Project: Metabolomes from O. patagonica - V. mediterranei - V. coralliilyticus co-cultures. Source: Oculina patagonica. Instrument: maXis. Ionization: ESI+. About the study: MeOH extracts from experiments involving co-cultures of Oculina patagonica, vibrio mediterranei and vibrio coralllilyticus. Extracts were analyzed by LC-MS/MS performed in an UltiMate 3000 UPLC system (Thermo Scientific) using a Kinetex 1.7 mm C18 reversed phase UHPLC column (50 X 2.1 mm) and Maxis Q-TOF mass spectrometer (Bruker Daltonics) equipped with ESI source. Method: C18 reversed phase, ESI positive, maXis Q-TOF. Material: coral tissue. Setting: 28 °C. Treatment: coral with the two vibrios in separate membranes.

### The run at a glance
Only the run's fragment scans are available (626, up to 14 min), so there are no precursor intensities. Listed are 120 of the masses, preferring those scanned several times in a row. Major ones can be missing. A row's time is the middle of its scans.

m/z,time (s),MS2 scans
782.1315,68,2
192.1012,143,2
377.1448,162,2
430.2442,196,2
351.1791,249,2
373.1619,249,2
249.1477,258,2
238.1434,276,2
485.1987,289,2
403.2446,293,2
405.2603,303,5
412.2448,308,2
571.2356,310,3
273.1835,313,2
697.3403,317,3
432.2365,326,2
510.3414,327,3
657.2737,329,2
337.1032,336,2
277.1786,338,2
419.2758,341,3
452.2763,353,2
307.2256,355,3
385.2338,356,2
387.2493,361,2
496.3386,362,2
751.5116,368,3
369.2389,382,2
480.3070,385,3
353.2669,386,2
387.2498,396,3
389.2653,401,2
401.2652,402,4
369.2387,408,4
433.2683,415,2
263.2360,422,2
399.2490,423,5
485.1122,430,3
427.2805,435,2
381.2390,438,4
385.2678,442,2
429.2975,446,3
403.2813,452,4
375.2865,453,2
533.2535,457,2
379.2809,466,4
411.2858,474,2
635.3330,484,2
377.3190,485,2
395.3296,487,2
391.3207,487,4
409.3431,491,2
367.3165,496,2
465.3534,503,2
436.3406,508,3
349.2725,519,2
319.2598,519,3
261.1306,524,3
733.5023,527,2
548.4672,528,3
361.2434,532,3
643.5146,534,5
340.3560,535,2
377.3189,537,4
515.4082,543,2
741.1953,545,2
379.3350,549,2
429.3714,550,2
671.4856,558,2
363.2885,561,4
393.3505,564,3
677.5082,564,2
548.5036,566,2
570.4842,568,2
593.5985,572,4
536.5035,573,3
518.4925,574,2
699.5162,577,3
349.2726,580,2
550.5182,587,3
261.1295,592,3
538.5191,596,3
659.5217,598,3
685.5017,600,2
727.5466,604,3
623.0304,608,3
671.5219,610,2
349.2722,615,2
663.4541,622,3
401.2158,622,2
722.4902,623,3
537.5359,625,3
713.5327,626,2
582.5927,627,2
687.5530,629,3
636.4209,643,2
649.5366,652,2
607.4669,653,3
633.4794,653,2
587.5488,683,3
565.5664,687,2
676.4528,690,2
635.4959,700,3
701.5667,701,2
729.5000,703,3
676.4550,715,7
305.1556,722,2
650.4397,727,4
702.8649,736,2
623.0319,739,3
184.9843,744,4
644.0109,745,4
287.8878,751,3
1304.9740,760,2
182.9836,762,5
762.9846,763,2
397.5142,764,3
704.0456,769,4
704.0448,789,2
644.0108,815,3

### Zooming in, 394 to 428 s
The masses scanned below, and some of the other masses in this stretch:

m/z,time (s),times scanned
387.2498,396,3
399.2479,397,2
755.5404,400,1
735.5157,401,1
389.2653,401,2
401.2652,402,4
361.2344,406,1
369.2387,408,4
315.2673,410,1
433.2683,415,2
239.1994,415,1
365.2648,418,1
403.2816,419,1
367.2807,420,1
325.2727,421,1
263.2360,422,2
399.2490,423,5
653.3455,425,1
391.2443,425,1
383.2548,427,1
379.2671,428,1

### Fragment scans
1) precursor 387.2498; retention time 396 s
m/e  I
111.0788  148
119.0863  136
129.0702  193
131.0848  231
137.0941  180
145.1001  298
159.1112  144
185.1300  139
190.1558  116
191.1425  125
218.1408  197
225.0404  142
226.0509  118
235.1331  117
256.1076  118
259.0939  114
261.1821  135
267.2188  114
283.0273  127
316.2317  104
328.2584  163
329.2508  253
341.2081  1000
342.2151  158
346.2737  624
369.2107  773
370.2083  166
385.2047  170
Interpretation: Ion formula probably C22H36NaO4+.

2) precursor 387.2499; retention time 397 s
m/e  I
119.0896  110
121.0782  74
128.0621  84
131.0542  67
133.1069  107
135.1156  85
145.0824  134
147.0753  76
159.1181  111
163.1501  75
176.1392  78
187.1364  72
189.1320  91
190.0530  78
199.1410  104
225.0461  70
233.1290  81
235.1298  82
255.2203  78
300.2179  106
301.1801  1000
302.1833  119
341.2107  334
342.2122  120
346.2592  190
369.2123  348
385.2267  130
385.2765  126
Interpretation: Ion formula probably C22H36NaO4+.

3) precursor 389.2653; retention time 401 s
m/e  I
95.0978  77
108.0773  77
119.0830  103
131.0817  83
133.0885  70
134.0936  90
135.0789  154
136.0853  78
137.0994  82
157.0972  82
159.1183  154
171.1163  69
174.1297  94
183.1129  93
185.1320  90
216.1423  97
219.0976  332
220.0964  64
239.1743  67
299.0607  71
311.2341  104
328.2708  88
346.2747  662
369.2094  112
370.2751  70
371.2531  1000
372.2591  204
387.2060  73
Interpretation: Neutral losses: H2O to 371.2531. Fragments with one fitting formula: 159.1183 C12H15+.

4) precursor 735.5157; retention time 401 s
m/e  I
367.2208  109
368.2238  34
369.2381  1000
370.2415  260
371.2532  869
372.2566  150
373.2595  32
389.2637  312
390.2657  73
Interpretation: Tentative formulas, best first: C39H76O10P+, score 0.31.

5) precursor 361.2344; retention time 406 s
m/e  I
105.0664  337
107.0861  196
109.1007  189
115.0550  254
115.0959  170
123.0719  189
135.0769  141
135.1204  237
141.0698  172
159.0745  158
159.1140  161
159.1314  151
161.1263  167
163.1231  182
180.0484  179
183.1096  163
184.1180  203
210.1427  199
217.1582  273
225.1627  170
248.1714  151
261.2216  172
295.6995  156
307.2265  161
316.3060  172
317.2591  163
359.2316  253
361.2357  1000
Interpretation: Ion formula probably C22H33O4+. This spectrum alone may not be enough to confirm it. Much of the strong signal is not assigned to this ion.

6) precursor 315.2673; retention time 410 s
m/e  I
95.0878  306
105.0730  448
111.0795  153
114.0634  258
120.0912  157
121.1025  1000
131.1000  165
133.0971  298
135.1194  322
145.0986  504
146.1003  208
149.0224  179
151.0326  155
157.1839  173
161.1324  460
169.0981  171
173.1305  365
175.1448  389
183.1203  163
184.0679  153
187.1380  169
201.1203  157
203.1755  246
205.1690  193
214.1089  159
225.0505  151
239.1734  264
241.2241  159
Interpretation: Ion formula probably C22H35O+. Much of the strong signal is not assigned to this ion.

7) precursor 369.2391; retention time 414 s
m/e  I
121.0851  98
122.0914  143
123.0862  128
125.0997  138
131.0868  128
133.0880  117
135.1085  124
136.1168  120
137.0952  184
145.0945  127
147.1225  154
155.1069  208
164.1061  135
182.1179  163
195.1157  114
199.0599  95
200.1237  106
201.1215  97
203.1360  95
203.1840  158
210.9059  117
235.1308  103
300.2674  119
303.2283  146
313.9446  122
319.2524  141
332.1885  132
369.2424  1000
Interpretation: Fragments with one fitting formula: 131.0868 C10H11+, 121.0851 C5H13O3+.

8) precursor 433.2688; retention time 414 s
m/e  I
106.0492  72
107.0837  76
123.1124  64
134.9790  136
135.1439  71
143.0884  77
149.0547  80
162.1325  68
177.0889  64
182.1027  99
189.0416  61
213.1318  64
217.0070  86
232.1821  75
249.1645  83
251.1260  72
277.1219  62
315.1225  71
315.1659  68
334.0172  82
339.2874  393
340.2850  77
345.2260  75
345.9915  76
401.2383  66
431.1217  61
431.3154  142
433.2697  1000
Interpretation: Fragments with one fitting formula: 106.0492 C3H8NO3+.

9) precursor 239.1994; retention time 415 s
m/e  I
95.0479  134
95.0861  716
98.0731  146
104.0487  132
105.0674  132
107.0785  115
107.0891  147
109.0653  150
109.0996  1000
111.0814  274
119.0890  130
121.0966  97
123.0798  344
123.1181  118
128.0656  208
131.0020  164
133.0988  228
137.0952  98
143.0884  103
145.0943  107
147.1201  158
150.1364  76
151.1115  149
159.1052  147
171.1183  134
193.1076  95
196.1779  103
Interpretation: Ion formula C15H27O2+; adduct and structure open. Much of the strong signal is not assigned to this ion.

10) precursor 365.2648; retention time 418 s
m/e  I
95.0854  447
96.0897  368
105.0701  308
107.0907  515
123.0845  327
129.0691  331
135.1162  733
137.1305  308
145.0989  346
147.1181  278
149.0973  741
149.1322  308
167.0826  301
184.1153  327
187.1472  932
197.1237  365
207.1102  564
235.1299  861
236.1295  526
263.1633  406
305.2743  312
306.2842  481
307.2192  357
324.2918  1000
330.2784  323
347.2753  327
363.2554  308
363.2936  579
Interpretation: Fragments with one fitting formula: 149.0973 C10H13O+, 147.1181 C11H15+, 105.0701 C8H9+, 95.0854 C7H11+.

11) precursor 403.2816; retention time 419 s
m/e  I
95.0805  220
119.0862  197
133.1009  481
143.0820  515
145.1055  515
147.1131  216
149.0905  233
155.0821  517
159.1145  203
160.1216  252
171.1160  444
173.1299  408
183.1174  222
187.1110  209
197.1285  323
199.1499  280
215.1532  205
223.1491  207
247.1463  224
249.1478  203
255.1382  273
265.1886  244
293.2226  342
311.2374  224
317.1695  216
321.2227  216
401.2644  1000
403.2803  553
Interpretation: Fragments with one fitting formula: 119.0862 C9H11+.

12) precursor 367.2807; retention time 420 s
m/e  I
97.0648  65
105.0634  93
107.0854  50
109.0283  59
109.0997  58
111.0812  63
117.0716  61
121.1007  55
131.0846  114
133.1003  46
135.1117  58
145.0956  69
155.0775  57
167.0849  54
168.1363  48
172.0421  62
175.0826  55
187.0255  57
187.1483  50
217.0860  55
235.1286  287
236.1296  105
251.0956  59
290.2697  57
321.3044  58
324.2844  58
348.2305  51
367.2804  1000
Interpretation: Fragments with one fitting formula: 135.1117 C5H15N2O2+, 107.0854 C8H11+.

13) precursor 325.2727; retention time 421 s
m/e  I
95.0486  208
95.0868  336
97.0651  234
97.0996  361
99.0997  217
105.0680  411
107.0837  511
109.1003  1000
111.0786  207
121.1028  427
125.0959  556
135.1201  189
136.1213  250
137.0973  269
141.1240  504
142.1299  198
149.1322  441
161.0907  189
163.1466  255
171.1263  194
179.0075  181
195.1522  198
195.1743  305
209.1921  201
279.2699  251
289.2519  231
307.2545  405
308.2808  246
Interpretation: Ion formula C20H37O3+; adduct and structure open. Much of the strong signal is not assigned to this ion.

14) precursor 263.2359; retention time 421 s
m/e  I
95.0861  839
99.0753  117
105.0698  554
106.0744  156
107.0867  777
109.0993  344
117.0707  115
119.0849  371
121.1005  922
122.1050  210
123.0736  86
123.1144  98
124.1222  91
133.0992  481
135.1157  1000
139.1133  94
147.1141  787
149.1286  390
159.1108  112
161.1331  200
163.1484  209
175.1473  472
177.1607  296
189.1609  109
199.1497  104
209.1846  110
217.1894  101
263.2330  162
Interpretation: Ion formula C18H31O+; adduct and structure open. (p = 0.99).
Fragment ions:
- m/z 95.0861 C7H11+
- m/z 105.0698 C8H9+
- m/z 107.0867 C8H11+
- m/z 117.0707 C9H9+
- m/z 119.0849 C9H11+
- m/z 121.1005 C9H13+
- m/z 135.1157 C10H15+
- m/z 139.1133 C9H15O+
- m/z 161.1331 C12H17+
- m/z 163.1484 C12H19+
- m/z 175.1473 C13H19+

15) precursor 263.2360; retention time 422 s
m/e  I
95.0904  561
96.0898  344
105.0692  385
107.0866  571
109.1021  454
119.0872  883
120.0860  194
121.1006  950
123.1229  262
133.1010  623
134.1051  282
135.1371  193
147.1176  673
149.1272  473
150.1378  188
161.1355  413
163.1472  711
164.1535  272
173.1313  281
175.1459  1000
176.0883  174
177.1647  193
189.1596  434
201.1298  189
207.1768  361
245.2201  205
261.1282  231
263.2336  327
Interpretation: Ion formula C18H31O+; adduct and structure open. Much of the strong signal is not assigned to this ion.

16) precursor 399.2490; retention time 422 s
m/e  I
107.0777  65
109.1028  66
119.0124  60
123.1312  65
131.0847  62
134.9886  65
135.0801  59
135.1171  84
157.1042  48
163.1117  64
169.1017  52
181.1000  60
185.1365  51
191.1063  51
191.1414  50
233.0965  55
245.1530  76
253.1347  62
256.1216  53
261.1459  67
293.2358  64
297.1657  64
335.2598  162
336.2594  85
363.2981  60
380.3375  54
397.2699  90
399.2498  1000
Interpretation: Ion formula probably C23H36NaO4+. A better scan would help confirm this.

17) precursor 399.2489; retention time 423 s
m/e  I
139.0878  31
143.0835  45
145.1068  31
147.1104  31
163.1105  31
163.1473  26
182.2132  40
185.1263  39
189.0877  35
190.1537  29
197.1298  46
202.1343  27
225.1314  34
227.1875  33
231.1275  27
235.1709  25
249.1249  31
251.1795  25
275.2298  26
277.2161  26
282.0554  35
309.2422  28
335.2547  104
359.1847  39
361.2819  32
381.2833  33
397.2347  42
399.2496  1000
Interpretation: Ion formula probably C23H36NaO4+. A better scan would help confirm this.

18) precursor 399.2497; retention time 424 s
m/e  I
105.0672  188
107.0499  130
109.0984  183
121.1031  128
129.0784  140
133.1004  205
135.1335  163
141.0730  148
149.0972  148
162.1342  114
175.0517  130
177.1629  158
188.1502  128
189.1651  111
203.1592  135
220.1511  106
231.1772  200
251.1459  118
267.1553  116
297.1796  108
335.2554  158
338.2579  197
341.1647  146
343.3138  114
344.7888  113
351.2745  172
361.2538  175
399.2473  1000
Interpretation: Ion formula probably C23H36NaO4+. A better scan would help confirm this.

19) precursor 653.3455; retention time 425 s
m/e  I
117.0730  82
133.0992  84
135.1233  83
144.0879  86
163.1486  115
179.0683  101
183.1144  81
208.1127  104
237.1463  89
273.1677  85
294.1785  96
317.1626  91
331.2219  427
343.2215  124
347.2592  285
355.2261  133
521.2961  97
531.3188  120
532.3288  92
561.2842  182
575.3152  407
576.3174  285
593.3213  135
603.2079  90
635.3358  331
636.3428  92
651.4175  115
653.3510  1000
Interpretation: Neutral losses: H2O to 635.3358. Fragments with one fitting formula: 163.1486 C12H19+.

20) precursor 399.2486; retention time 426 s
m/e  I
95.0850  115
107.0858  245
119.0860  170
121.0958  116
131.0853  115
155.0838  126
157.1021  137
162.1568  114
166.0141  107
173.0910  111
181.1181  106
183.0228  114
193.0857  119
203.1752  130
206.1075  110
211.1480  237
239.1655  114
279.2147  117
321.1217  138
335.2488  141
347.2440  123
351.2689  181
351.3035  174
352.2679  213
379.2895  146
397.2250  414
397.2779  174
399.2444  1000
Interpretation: Fragments with one fitting formula: 157.1021 C12H13+, 119.0860 C9H11+, 107.0858 C8H11+.

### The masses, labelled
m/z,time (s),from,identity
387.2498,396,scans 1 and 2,tentatively C22H36NaO4+
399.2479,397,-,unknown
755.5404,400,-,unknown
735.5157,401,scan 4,unknown
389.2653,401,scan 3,unknown
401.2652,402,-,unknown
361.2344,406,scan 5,tentatively C22H33O4+ (the spectrum may be mixed)
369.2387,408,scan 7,unknown
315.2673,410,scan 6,tentatively C22H35O+ (the spectrum may be mixed)
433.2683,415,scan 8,unknown
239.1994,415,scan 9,probably C15H27O2+ (the spectrum may be mixed)
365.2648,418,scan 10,unknown
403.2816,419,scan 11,unknown
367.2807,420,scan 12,unknown
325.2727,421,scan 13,probably C20H37O3+ (the spectrum may be mixed)
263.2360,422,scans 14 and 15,C18H31O+
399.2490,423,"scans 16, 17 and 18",tentatively C23H36NaO4+
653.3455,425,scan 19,unknown
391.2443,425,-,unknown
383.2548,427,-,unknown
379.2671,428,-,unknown